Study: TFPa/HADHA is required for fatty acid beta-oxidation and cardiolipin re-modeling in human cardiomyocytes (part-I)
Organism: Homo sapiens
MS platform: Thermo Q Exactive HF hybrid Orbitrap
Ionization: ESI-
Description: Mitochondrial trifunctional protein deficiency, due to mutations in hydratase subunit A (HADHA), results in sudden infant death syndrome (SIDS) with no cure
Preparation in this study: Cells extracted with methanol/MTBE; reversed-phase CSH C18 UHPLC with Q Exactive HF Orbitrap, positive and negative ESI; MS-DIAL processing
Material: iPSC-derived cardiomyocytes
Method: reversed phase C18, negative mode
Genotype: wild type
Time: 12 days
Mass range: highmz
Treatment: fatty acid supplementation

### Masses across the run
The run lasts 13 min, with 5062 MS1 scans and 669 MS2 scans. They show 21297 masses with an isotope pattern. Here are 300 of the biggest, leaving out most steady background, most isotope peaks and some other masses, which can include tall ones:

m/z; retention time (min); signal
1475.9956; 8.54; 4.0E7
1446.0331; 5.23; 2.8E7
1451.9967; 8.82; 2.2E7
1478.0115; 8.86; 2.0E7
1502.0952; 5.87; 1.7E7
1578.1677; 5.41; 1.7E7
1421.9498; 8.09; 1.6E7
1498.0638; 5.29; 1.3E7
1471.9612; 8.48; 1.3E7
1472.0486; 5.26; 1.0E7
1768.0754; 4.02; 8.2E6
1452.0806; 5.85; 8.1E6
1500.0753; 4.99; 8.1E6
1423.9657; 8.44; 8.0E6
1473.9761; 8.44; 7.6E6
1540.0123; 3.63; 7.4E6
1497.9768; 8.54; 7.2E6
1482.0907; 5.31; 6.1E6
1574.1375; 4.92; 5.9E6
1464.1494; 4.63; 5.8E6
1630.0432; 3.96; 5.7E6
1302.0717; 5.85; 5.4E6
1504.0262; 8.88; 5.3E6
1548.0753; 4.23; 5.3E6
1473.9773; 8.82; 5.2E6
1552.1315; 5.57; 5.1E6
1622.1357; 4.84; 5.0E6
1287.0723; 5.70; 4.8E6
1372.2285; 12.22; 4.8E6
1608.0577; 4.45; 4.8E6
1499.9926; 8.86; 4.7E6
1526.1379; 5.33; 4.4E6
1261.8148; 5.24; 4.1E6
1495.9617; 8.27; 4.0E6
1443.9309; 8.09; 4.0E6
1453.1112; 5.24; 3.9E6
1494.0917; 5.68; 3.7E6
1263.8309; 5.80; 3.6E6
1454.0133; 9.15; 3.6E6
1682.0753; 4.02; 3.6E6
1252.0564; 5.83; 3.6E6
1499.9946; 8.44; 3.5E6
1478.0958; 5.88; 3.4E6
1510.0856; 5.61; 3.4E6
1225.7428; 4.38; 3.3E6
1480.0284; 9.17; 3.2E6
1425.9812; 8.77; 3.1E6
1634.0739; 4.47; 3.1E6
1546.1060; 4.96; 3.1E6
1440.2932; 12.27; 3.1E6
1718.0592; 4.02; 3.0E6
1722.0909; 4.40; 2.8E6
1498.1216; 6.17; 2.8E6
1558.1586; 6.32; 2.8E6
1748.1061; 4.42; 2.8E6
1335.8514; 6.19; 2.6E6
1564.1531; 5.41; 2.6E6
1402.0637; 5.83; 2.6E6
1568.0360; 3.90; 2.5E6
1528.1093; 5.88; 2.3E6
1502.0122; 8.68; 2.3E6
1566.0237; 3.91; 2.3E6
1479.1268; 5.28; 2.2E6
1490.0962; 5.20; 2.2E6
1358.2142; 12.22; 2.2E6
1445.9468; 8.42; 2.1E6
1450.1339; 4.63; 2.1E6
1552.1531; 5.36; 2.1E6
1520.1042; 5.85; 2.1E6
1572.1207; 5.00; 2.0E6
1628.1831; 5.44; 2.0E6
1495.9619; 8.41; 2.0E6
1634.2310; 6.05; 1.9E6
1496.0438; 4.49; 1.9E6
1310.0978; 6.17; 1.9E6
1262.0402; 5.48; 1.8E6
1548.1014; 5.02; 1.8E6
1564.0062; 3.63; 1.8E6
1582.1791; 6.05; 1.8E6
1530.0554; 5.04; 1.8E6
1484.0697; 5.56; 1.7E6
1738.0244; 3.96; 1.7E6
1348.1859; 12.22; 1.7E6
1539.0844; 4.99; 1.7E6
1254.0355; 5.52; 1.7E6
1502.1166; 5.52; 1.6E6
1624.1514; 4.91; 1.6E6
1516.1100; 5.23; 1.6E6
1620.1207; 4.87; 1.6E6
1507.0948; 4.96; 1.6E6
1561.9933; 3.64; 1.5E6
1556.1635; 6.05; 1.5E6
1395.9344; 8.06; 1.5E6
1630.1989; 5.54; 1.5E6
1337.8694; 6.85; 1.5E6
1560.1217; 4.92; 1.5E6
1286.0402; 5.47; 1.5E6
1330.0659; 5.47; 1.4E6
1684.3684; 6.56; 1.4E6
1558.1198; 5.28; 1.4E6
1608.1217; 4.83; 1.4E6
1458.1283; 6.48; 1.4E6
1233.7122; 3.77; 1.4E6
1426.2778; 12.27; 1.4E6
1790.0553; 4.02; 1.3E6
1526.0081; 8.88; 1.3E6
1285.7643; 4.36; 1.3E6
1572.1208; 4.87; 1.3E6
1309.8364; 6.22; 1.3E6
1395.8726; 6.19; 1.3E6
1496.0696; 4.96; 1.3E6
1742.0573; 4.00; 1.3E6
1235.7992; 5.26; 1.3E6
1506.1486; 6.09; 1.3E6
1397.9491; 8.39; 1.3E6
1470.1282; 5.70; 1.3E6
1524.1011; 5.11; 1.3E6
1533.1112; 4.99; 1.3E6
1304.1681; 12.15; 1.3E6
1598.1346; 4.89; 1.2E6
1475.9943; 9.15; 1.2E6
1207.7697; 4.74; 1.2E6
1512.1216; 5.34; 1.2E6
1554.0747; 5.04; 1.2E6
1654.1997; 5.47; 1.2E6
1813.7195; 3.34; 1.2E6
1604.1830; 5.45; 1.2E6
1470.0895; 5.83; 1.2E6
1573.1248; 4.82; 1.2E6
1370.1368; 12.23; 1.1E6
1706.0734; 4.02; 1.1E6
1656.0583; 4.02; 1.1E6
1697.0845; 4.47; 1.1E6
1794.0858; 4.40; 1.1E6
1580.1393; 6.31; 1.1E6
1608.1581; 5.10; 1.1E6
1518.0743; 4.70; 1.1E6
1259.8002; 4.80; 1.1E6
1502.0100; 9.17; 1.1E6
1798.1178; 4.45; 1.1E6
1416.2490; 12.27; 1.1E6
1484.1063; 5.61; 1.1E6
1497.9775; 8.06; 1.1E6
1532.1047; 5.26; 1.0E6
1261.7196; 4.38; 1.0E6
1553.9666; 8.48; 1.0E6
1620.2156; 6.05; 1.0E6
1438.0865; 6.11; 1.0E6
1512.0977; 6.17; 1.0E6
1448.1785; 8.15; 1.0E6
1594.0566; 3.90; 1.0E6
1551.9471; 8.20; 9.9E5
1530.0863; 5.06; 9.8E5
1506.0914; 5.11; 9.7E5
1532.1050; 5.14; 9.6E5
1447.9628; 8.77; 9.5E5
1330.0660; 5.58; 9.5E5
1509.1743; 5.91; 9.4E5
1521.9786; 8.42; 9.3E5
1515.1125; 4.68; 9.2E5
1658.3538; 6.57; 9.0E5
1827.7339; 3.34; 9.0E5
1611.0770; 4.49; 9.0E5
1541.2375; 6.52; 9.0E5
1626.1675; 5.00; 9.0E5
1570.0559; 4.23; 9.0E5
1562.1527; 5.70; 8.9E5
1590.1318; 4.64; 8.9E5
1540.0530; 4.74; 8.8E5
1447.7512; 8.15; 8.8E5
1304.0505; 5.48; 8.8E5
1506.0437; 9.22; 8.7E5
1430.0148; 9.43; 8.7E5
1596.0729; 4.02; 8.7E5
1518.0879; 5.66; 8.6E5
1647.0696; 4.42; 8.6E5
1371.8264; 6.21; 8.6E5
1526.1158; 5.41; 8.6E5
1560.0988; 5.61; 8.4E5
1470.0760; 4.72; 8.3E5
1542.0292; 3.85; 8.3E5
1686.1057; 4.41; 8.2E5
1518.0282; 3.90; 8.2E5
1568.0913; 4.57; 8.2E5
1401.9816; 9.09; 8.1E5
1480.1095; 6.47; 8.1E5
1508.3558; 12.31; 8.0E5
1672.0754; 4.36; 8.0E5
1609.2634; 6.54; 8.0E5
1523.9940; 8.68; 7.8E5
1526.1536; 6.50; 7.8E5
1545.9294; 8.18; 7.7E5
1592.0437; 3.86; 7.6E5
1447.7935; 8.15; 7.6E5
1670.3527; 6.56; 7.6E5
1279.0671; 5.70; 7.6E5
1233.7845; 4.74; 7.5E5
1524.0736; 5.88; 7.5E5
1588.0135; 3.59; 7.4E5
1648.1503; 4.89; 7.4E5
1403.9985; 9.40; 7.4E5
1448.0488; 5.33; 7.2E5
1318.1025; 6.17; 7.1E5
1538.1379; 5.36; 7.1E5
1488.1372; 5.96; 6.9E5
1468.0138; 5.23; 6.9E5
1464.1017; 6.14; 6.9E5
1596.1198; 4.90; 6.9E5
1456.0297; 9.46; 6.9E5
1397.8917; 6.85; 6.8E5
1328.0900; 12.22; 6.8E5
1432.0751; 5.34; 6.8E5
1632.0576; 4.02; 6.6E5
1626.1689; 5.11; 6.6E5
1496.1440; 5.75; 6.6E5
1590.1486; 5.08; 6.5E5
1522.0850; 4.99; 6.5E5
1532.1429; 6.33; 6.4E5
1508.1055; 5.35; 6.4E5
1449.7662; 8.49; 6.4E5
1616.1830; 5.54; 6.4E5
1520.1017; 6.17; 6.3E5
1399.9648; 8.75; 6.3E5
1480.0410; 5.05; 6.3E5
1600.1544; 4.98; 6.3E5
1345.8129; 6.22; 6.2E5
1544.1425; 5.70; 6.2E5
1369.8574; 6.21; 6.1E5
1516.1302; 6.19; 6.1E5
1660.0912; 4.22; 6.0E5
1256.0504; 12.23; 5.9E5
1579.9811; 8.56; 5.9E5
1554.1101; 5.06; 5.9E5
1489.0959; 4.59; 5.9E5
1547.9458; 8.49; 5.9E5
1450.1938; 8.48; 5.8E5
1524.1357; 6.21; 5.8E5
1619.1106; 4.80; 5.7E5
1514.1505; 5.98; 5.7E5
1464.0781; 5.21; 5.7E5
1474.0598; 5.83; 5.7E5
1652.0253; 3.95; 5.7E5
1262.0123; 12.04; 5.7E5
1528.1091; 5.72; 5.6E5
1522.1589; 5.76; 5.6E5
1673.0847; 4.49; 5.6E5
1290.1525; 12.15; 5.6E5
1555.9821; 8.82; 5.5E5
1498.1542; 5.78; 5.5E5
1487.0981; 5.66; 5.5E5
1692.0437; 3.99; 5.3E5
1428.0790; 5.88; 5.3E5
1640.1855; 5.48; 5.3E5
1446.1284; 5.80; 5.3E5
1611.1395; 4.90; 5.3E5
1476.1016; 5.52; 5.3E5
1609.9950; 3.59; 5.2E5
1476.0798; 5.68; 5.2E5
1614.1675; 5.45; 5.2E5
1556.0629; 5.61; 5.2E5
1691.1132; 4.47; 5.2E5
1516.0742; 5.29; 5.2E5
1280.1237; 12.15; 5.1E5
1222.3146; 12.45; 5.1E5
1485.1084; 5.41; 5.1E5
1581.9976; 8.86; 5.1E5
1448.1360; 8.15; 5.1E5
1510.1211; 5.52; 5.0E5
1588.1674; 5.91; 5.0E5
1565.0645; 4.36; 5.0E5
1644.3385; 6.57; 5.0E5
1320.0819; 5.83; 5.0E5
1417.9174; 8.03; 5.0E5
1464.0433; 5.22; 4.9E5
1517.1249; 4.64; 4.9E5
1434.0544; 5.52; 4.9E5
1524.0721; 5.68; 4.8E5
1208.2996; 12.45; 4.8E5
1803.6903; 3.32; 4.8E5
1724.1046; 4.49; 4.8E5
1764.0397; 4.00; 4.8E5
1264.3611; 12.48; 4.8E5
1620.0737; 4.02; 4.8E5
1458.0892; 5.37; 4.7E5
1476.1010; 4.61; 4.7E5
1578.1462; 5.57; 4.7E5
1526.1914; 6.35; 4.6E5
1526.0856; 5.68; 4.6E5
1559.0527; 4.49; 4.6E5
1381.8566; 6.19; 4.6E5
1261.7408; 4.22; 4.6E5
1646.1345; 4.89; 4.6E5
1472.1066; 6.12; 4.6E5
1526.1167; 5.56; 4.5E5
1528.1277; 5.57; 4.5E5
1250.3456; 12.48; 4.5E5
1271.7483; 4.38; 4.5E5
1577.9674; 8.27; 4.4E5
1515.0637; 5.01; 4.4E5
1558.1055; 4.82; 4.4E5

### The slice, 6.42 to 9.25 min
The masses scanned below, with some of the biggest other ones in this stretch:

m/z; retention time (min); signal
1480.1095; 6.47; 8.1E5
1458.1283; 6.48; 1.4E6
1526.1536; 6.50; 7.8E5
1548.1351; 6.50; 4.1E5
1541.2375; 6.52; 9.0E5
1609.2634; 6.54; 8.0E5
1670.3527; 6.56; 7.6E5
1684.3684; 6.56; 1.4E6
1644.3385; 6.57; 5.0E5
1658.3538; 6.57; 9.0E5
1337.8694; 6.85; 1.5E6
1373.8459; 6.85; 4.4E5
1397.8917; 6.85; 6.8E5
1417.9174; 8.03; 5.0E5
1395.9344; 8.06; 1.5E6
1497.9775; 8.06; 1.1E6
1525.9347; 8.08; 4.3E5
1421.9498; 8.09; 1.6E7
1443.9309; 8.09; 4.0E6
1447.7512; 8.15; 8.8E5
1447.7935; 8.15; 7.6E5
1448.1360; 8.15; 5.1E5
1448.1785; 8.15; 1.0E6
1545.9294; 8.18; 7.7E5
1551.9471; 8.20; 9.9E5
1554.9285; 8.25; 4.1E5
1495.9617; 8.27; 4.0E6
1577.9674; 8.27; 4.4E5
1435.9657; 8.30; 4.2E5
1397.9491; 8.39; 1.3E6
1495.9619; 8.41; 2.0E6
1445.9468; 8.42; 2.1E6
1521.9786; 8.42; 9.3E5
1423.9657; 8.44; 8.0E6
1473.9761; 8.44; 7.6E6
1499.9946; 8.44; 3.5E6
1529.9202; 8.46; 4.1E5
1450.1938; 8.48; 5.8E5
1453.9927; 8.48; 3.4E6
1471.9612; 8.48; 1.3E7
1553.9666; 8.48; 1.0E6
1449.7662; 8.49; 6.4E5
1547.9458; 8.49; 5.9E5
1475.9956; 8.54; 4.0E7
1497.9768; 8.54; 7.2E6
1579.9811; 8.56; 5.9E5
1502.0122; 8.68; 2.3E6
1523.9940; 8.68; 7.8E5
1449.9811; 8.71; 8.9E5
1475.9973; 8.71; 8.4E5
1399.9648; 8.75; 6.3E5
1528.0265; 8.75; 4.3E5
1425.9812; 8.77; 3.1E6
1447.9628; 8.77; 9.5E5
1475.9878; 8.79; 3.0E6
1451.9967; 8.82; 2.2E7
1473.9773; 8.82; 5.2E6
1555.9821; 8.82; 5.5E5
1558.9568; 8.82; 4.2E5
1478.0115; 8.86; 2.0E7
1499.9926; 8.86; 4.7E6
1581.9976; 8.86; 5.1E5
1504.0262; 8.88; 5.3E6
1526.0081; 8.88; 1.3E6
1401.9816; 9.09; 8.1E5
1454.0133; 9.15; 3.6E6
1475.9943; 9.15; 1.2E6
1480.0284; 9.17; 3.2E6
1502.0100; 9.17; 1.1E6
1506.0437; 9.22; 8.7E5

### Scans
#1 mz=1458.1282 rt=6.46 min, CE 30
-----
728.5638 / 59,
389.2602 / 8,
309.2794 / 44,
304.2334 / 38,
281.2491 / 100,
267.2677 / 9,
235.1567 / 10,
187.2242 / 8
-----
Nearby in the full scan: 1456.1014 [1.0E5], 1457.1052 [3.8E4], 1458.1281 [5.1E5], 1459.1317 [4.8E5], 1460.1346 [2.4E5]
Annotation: Probably PE O-36:2, C41H80NO7P, as [2M-H]-. This ion alone may not settle the call.
Peak formulas, by exact mass:
309.2794 C20H37O2-
281.2491 C18H33O2-

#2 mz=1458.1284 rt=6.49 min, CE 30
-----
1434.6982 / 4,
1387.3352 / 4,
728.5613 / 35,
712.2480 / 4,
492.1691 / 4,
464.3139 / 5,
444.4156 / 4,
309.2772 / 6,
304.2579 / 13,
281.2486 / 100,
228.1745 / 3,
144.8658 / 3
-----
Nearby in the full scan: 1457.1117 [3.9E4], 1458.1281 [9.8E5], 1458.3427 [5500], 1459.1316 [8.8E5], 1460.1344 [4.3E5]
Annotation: The ion is C82H159N2O14P2-. Likely class: Glycerophospholipids. This ion alone may not settle the call.
Peak formulas, by exact mass:
464.3139 C23H47NO6P-
281.2486 C18H33O2-

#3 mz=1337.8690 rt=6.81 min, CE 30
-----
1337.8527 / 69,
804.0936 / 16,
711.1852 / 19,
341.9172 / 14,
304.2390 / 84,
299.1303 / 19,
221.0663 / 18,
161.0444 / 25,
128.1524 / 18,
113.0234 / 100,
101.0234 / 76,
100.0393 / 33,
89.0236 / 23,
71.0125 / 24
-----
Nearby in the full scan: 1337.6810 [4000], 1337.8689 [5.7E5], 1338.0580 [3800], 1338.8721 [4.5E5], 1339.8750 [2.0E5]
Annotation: Best ion formula, uncertain: C68H125N2O23-.

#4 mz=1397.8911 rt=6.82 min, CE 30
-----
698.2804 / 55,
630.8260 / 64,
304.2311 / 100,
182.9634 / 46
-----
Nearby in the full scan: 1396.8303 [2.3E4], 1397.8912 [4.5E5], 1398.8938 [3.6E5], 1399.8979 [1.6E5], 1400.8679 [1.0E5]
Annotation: Appears at about the same time as scan 3, and together they fit one molecule, C68H126N2O23, as [M-H]- there and [M+CH3COO]- here. The ion is then C70H129N2O25-.

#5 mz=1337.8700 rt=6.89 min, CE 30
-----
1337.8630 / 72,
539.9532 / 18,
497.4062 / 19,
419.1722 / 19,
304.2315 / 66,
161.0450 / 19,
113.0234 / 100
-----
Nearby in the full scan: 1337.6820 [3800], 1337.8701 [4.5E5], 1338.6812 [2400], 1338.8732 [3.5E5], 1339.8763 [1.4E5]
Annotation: Best ion formula, uncertain: C68H125N2O23-.
Structure candidates for C68H126N2O23 [M-H]-, most likely first:
Gb4Cer d18:1/24:0, CCCCCCCCCCCCCC=CC(O)C(COC1OC(CO)C(OC2OC(CO)C(OC3OC(CO)C(O)C(OC4OC(CO)C(O)C(O)C4NC(C)=O)C3O)C(O)C2O)C(O)C1O)NC(=O)CCCCCCCCCCCCCCCCCCCCCCC 0.16
GA1 d20:1/22:0, CCCCCCCCCCCCCCCC=CC(O)C(COC1OC(CO)C(OC2OC(CO)C(OC3OC(CO)C(O)C(OC4OC(CO)C(O)C(O)C4O)C3NC(C)=O)C(O)C2O)C(O)C1O)NC(=O)CCCCCCCCCCCCCCCCCCCCC 0.06
GA1 d18:1/24:0, CCCCCCCCCCCCCC=CC(O)C(COC1OC(CO)C(OC2OC(CO)C(OC3OC(CO)C(O)C(OC4OC(CO)C(O)C(O)C4O)C3NC(C)=O)C(O)C2O)C(O)C1O)NC(=O)CCCCCCCCCCCCCCCCCCCCCCC 0.05
GA1 d20:0/22:1, CCCCCCCCC=CCCCCCCCCCCCC(=O)NC(COC1OC(CO)C(OC2OC(CO)C(OC3OC(CO)C(O)C(OC4OC(CO)C(O)C(O)C4O)C3NC(C)=O)C(O)C2O)C(O)C1O)C(O)CCCCCCCCCCCCCCCCC 0.04
GA1 d18:0/30:4, CCCCCCCCC=CCCCCCCCCCCCCCC(=O)NC(COC1OC(CO)C(OC2OC(CO)C(OC3OC(CO)C(O)C(OC4OC(CO)C(O)C(O)C4O)C3NC(C)=O)C(O)C2O)C(O)C1O)C(O)CCCCCCCCCCCCCCC 0.04
something else 0.65
Peak formulas, by exact mass:
1337.8630 C68H125N2O23- precursor
419.1722 C22H27O8-
161.0450 C6H9O5-
113.0234 C5H5O3-

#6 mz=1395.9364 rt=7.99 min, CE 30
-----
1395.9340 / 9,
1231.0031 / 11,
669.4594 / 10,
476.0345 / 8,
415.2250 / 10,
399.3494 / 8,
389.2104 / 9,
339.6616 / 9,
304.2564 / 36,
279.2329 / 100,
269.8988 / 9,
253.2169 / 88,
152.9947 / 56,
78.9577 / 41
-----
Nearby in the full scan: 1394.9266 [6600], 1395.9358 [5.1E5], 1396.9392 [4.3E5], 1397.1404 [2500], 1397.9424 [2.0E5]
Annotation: Best ion formula, uncertain: C77H137O17P2-.
Peak formulas, by exact mass:
1395.9340 C77H137O17P2- precursor
415.2250 C21H36O6P-
399.3494 C24H47O4-
279.2329 C18H31O2-
253.2169 C16H29O2-

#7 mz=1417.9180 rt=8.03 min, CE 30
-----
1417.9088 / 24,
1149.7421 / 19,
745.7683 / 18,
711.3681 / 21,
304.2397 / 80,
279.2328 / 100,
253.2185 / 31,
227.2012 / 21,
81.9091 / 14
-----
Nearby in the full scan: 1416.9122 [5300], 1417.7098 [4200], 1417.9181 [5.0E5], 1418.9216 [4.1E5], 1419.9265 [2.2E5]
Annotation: Best ion formula, uncertain: C79H135O17P2-.
Peak formulas, by exact mass:
1417.9088 C79H135O17P2- precursor
304.2397 C20H32O2-•
279.2328 C18H31O2-
227.2012 C14H27O2-

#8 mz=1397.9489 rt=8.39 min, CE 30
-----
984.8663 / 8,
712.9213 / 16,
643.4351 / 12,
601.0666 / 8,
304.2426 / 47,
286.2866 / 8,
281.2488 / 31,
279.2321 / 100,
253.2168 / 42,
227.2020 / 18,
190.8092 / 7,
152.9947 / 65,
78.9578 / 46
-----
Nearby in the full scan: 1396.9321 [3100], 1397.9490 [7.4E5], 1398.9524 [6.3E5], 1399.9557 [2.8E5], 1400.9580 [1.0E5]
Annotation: Tentatively the lipid CL 68:5 (C77H140O17P2, [M-H]-). A better scan would help confirm this.
Peak formulas, by exact mass:
281.2488 C18H33O2-
279.2321 C18H31O2-
253.2168 C16H29O2-
227.2020 C14H27O2-

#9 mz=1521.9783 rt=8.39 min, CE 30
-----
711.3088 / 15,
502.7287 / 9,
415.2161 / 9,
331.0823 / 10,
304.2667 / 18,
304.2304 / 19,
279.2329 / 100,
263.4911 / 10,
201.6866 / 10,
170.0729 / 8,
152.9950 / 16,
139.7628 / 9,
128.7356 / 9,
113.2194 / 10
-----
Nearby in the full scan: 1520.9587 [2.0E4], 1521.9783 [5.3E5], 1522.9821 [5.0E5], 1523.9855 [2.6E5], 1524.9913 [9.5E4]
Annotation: Best ion formula, uncertain: C85H144NaO17P2-. This ion alone may not settle the call.
Peak formulas, by exact mass:
279.2329 C18H31O2-

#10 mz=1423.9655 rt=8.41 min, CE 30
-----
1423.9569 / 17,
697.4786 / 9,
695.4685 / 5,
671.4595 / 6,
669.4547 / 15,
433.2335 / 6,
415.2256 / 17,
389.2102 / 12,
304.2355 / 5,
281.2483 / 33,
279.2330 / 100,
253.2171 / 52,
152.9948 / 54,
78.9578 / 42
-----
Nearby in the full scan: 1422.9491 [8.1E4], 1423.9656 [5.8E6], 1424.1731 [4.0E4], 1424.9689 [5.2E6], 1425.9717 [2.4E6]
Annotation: Ion C79H141O17P2-, likely [M-H]- of C79H142O17P2; structure open.
Peak formulas, by exact mass:
1423.9569 C79H141O17P2- precursor
415.2256 C21H36O6P-
281.2483 C18H33O2-
279.2330 C18H31O2-
253.2171 C16H29O2-

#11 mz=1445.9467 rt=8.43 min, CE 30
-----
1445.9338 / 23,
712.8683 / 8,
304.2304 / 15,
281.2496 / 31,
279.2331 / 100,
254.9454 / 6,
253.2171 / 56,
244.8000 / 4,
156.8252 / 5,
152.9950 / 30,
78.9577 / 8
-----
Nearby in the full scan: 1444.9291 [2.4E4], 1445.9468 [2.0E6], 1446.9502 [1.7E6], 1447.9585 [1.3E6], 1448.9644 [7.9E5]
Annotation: Appears at about the same time as scan 10, and the two masses fit one molecule, C79H142O17P2, as [M-H]- there and [M+Na-2H]- here. That would make the ion C79H140NaO17P2-.
Peak formulas, by exact mass:
1445.9338 C79H140NaO17P2- precursor
281.2496 C18H33O2-
279.2331 C18H31O2-
254.9454 C5H5O8P2-
253.2171 C16H29O2-

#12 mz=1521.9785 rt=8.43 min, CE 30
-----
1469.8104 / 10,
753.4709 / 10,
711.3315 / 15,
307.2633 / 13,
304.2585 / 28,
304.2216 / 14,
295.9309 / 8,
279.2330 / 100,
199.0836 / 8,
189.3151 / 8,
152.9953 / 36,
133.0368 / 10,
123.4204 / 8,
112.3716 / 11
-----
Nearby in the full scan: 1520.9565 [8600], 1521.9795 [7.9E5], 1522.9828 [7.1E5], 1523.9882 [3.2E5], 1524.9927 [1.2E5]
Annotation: Best ion formula, uncertain: C85H144NaO17P2-. This ion alone may not settle the call.
Peak formulas, by exact mass:
307.2633 C20H35O2-
279.2330 C18H31O2-

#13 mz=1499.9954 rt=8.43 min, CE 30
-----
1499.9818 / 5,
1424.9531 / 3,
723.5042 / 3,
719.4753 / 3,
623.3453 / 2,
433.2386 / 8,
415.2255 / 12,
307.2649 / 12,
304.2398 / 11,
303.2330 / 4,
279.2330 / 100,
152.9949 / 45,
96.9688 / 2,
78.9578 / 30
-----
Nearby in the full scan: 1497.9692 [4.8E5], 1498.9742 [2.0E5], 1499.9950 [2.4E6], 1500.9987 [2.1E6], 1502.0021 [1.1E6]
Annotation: Best ion formula, uncertain: C85H145O17P2-. A better scan would help confirm this.
Peak formulas, by exact mass:
1499.9818 C85H145O17P2- precursor
433.2386 C28H33O4-
415.2255 C21H36O6P-
307.2649 C20H35O2-
304.2398 C20H32O2-•
303.2330 C20H31O2-
279.2330 C18H31O2-
152.9949 C3H6O5P-

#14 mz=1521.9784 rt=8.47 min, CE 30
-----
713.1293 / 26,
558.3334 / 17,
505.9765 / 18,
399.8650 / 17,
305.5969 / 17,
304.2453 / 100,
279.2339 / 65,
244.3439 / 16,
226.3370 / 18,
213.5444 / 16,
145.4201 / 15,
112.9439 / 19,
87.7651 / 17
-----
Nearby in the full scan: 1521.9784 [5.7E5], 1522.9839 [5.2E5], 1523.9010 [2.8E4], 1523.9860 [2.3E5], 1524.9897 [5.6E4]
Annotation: Best ion formula, uncertain: C85H144NaO17P2-. This ion alone may not settle the call.

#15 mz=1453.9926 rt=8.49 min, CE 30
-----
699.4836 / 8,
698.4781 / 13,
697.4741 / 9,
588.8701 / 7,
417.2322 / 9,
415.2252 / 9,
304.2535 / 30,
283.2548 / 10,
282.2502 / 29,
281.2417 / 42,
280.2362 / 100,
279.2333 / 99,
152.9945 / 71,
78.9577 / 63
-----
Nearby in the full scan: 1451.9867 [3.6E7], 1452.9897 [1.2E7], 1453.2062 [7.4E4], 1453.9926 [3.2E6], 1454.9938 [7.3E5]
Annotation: Best ion formula, uncertain: C84H143O15P2-. This ion alone may not settle the call.

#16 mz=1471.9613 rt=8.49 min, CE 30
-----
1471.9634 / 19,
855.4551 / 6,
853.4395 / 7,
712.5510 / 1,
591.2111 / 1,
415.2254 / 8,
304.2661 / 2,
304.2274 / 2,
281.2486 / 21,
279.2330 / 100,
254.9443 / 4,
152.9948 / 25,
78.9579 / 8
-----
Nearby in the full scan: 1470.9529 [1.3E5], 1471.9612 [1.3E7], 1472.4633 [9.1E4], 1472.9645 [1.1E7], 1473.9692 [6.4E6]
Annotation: Tentatively the lipid CL 74:10 (C83H142O17P2, [M-H]-). A better scan would help confirm this.
Peak formulas, by exact mass:
1471.9634 C83H141O17P2- precursor
415.2254 C21H36O6P-
281.2486 C18H33O2-
279.2330 C18H31O2-

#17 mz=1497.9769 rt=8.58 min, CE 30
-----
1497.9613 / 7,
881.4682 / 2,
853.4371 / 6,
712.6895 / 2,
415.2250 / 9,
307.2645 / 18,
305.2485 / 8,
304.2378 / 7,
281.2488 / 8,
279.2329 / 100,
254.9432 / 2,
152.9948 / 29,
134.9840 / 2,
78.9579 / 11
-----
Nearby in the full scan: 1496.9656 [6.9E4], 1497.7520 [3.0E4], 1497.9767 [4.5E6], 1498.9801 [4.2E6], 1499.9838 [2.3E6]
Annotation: Tentatively the lipid CL 74:8 (C83H146O17P2, [M+Na-2H]-). This ion alone may not settle the call.
Peak formulas, by exact mass:
1497.9613 C83H144NaO17P2- precursor
307.2645 C20H35O2-
305.2485 C20H33O2-
281.2488 C18H33O2-
279.2329 C18H31O2-

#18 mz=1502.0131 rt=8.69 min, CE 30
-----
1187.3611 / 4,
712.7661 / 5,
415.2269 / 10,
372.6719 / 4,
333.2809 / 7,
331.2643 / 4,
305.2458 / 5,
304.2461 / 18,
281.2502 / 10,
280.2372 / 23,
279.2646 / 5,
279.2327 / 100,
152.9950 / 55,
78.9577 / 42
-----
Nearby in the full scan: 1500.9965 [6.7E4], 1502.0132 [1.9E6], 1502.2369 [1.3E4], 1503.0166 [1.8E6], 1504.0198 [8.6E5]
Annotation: Best ion formula, uncertain: C85H147O17P2-.
Peak formulas, by exact mass:
333.2809 C22H37O2-
331.2643 C22H35O2-
279.2327 C18H31O2-
152.9950 C3H6O5P-

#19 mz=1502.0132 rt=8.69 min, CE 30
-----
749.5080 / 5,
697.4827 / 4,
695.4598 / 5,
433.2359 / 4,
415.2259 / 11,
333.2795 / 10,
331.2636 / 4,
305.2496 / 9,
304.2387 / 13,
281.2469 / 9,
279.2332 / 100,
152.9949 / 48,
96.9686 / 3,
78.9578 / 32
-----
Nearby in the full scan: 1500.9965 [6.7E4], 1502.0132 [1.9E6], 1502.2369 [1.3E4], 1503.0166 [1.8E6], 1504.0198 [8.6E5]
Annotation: Best ion formula, uncertain: C85H147O17P2-.
Peak formulas, by exact mass:
333.2795 C22H37O2-
331.2636 C22H35O2-
305.2496 C20H33O2-
279.2332 C18H31O2-
152.9949 C3H6O5P-

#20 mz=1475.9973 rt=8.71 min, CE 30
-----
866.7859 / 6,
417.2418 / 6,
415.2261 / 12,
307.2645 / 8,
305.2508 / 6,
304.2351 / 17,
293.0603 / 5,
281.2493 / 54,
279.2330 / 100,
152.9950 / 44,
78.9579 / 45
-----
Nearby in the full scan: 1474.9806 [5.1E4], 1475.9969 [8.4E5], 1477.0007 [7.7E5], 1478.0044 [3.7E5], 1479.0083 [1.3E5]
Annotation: Tentatively the lipid CL 74:8 (C83H146O17P2, [M-H]-). A better scan would help confirm this.
Peak formulas, by exact mass:
307.2645 C20H35O2-
281.2493 C18H33O2-
279.2330 C18H31O2-
152.9950 C3H6O5P-

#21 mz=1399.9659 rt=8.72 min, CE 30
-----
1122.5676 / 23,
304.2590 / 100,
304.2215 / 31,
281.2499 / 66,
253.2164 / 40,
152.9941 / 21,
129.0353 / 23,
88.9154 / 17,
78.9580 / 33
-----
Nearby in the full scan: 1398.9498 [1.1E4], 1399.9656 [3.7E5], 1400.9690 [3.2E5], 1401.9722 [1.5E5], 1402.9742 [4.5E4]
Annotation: Best ion formula, uncertain: C77H141O17P2-. A better scan would help confirm this.

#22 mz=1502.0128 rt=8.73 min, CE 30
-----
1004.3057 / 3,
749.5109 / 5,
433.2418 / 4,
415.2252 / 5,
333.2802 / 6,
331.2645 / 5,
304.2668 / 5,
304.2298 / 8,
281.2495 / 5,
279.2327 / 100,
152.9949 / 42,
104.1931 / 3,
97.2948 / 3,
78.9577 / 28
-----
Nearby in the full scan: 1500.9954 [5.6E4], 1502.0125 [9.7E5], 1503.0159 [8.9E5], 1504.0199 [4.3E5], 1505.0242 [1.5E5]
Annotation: Best ion formula, uncertain: C85H147O17P2-.
Peak formulas, by exact mass:
415.2252 C21H36O6P-
333.2802 C22H37O2-
331.2645 C22H35O2-
281.2495 C18H33O2-
279.2327 C18H31O2-
152.9949 C3H6O5P-

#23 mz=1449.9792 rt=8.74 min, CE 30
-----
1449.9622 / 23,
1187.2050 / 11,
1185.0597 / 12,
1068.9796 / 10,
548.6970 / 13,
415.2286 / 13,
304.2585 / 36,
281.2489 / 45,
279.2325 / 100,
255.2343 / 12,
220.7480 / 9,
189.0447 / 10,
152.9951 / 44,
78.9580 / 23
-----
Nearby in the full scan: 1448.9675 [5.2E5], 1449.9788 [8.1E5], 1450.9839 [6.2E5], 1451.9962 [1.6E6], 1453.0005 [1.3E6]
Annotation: Best ion formula, uncertain: C81H143O17P2-.
Peak formulas, by exact mass:
415.2286 C28H31O3-
281.2489 C18H33O2-
279.2325 C18H31O2-
189.0447 C4H15O4P2-
152.9951 C3H6O5P-

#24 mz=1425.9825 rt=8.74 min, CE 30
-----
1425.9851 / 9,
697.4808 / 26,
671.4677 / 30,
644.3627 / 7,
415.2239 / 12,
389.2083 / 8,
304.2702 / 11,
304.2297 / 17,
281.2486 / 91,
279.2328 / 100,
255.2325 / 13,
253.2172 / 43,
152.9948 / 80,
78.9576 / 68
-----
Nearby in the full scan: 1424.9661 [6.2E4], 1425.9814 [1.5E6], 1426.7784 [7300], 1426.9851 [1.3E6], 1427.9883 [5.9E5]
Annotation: Best ion formula, uncertain: C79H143O17P2-. A better scan would help confirm this.
Peak formulas, by exact mass:
1425.9851 C79H143O17P2- precursor
415.2239 C21H36O6P-
389.2083 C19H34O6P-
281.2486 C18H33O2-
279.2328 C18H31O2-
255.2325 C16H31O2-
253.2172 C16H29O2-
152.9948 C3H6O5P-

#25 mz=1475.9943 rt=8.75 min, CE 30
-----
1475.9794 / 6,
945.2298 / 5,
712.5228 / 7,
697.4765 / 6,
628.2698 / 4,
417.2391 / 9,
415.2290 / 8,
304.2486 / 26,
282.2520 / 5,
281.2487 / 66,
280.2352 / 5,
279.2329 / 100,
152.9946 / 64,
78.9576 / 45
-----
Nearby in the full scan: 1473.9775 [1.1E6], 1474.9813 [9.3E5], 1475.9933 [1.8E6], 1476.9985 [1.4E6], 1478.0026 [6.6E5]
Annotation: Tentatively the lipid CL 74:8 (C83H146O17P2, [M-H]-). A better scan would help confirm this.
Peak formulas, by exact mass:
1475.9794 C83H145O17P2- precursor
417.2391 C21H38O6P-
415.2290 C28H31O3-
281.2487 C18H33O2-
279.2329 C18H31O2-

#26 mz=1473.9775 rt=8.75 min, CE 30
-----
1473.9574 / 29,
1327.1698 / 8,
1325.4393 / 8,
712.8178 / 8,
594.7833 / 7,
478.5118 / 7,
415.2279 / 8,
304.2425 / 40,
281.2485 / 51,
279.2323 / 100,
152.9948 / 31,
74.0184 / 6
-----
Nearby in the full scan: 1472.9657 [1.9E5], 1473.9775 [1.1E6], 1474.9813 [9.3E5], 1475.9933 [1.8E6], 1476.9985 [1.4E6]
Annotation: Best ion formula, uncertain: C83H143O17P2-.
Peak formulas, by exact mass:
415.2279 C28H31O3-
281.2485 C18H33O2-
279.2323 C18H31O2-

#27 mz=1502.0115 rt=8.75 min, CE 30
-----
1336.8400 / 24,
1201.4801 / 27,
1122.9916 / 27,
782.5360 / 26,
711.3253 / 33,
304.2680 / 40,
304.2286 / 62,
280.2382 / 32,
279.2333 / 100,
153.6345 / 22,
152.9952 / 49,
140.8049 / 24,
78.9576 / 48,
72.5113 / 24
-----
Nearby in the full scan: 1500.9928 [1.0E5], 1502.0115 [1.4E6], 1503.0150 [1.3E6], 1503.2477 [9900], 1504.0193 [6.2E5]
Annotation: Tentatively the lipid CL 76:9 (C85H148O17P2, [M-H]-).

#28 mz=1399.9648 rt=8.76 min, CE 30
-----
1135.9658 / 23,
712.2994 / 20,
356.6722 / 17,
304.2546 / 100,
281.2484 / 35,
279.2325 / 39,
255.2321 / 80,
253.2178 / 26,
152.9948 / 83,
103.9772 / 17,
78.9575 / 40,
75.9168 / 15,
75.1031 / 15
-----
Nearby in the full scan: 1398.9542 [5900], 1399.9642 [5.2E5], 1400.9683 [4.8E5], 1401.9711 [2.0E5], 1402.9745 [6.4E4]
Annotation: Best ion formula, uncertain: C77H141O17P2-. A better scan would help confirm this.
Peak formulas, by exact mass:
281.2484 C18H33O2-
279.2325 C18H31O2-
255.2321 C16H31O2-
253.2178 C16H29O2-
152.9948 C3H6O5P-

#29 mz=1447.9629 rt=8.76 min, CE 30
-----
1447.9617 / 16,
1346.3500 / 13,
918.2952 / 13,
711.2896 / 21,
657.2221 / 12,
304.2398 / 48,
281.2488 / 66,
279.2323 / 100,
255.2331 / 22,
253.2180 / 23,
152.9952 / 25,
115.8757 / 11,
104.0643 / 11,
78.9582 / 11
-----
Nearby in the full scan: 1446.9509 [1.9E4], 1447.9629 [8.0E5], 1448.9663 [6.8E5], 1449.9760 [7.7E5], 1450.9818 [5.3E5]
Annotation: Best ion formula, uncertain: C79H142NaO17P2-. This ion alone may not settle the call.
Peak formulas, by exact mass:
1447.9617 C79H142NaO17P2- precursor
304.2398 C20H32O2-•
281.2488 C18H33O2-
279.2323 C18H31O2-
255.2331 C16H31O2-
253.2180 C16H29O2-
78.9582 O3P-

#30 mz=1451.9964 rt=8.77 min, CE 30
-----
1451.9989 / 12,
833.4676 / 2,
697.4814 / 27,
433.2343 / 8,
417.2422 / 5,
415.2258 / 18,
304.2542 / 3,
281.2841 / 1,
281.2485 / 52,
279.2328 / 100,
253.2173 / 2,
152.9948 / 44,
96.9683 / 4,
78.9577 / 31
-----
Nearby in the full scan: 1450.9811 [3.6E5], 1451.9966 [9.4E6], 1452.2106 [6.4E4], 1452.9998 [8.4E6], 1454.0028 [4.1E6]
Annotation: Best ion formula, uncertain: C81H145O17P2-.
Peak formulas, by exact mass:
1451.9989 C81H145O17P2- precursor
433.2343 C21H38O7P-
281.2485 C18H33O2-
279.2328 C18H31O2-
152.9948 C3H6O5P-

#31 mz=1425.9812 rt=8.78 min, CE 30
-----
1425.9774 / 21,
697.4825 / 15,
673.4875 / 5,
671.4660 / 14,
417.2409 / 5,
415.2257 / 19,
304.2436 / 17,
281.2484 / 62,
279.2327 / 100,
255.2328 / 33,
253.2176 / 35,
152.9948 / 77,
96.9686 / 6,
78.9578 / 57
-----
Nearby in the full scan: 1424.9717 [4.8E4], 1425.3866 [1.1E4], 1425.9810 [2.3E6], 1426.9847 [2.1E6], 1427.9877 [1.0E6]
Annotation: Best ion formula, uncertain: C79H143O17P2-. Likely class: Glycerophospholipids.
Peak formulas, by exact mass:
1425.9774 C79H143O17P2- precursor
417.2409 C21H38O6P-
281.2484 C18H33O2-
279.2327 C18H31O2-
255.2328 C16H31O2-
253.2176 C16H29O2-
96.9686 H2O4P-

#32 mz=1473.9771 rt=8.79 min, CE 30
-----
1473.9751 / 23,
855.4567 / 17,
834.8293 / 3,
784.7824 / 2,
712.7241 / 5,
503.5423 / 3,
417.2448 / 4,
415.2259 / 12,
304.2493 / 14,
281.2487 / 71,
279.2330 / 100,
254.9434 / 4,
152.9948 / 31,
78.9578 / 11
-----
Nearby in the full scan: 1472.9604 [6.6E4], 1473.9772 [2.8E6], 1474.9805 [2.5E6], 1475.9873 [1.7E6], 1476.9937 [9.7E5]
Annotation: Best ion formula, uncertain: C83H143O17P2-.
Peak formulas, by exact mass:
1473.9751 C83H143O17P2- precursor
281.2487 C18H33O2-
279.2330 C18H31O2-

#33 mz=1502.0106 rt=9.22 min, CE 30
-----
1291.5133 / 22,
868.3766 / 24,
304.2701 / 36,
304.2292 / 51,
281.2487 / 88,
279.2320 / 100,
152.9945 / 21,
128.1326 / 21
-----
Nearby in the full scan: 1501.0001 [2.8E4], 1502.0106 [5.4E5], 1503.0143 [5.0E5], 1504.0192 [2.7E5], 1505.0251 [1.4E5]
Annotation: Best ion formula, uncertain: C85H147O17P2-. Likely class: Glycerophospholipids.
Peak formulas, by exact mass:
281.2487 C18H33O2-
279.2320 C18H31O2-

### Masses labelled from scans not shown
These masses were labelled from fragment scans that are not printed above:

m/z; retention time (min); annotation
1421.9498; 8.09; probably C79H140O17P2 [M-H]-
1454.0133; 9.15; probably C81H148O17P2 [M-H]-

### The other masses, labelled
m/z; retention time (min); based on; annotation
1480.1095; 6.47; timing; probably [2M+Na-2H]- of the molecule that gives 1458.1283 (likely PE O-36:2)
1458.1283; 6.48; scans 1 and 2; likely PE O-36:2, C41H80NO7P [2M-H]-
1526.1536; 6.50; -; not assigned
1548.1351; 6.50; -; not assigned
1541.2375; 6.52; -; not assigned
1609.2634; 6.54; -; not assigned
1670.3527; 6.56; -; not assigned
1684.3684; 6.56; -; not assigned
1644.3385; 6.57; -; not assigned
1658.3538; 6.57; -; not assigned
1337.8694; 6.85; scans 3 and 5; tentatively C68H125N2O23-, which with 1397.8917 and 1373.8459 fits [M-H]- of C68H126N2O23
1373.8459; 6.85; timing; probably [M+Cl]- of the molecule that gives 1337.8694 (tentatively C68H126N2O23)
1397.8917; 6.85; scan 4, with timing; probably [M+CH3COO]- of the molecule that gives 1337.8694 (tentatively C68H126N2O23)
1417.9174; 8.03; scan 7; tentatively C79H135O17P2-
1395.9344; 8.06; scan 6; tentatively C77H137O17P2-
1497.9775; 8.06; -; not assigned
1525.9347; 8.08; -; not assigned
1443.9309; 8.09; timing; probably [M+Na-2H]- of the molecule that gives 1421.9498 (C79H140O17P2)
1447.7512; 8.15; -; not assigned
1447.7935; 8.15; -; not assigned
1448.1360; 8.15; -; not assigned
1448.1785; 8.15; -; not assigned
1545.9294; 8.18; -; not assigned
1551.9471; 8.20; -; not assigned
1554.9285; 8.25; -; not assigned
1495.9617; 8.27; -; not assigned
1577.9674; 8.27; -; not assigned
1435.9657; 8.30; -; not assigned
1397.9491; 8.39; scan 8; tentatively CL 68:5, C77H140O17P2 [M-H]-
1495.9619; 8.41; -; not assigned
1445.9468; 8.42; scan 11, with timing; probably [M+Na-2H]- of the molecule that gives 1423.9657 (C79H142O17P2)
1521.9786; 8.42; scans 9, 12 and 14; tentatively C85H144NaO17P2-
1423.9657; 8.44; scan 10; probably C79H142O17P2 [M-H]-
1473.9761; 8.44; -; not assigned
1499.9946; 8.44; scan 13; tentatively C85H145O17P2-
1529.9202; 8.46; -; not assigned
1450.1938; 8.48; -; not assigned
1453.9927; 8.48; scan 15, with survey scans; probably an isotope peak of 1449.9802, and not the ion that its scan alone suggests
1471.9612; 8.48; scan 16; tentatively CL 74:10, C83H142O17P2 [M-H]-
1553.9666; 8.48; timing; probably [M-H+CH3COONa]- of the molecule that gives 1471.9612 (tentatively CL 74:10)
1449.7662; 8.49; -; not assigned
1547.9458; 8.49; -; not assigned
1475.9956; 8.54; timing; probably [M-H]- of the molecule that gives 1497.9768 (tentatively CL 74:8)
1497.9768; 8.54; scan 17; tentatively CL 74:8, C83H146O17P2 [M+Na-2H]-
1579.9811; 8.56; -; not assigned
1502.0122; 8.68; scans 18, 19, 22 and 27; tentatively CL 76:9, C85H148O17P2 [M-H]-
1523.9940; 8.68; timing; probably [M+Na-2H]- of the molecule that gives 1502.0122 (tentatively CL 76:9)
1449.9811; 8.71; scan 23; tentatively C81H143O17P2-
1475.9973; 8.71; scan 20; tentatively CL 74:8, C83H146O17P2 [M-H]-
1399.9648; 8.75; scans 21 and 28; tentatively C77H141O17P2-
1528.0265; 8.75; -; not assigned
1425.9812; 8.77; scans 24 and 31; tentatively C79H143O17P2-
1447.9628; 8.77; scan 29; tentatively C79H142NaO17P2-
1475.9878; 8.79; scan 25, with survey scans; probably an isotope peak of 1473.9773, and not the ion that its scan alone suggests
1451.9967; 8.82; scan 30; tentatively C81H145O17P2-
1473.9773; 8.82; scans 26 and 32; tentatively C83H143O17P2-
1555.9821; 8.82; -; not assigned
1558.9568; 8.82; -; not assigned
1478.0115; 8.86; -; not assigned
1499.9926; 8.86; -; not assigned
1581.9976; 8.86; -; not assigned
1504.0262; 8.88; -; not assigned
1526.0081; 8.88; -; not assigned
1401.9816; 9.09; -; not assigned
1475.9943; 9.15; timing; probably [M+Na-2H]- of the molecule that gives 1454.0133 (C81H148O17P2)
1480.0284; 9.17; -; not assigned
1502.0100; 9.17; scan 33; tentatively C85H147O17P2-
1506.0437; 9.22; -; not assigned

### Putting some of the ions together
- At 6.48 min, 2 masses probably come from one molecule, likely PE O-36:2 (C41H80NO7P): 1458.1283 [2M-H]- and 1480.1095 [2M+Na-2H]-.
- At 6.85 min, 3 masses probably come from one molecule, C68H126N2O23: 1337.8694 [M-H]-, 1397.8917 [M+CH3COO]- and 1373.8459 [M+Cl]-.
- At 8.09 min, 2 masses probably come from one molecule, C79H140O17P2: 1421.9498 [M-H]- and 1443.9309 [M+Na-2H]-.
- At 8.44 min, 2 masses probably come from one molecule, C79H142O17P2: 1423.9657 [M-H]- and 1445.9468 [M+Na-2H]-.
- At 8.48 min, 2 masses probably come from one molecule, tentatively CL 74:10 (C83H142O17P2): 1471.9612 [M-H]- and 1553.9666 [M-H+CH3COONa]-.
- At 8.54 min, 2 masses probably come from one molecule, tentatively CL 74:8 (C83H146O17P2): 1497.9768 [M+Na-2H]- and 1475.9956 [M-H]-.
- At 8.68 min, 2 masses probably come from one molecule, tentatively CL 76:9 (C85H148O17P2): 1502.0122 [M-H]- and 1523.9940 [M+Na-2H]-.
- At 9.15 min, 2 masses probably come from one molecule, C81H148O17P2: 1454.0133 [M-H]- and 1475.9943 [M+Na-2H]-.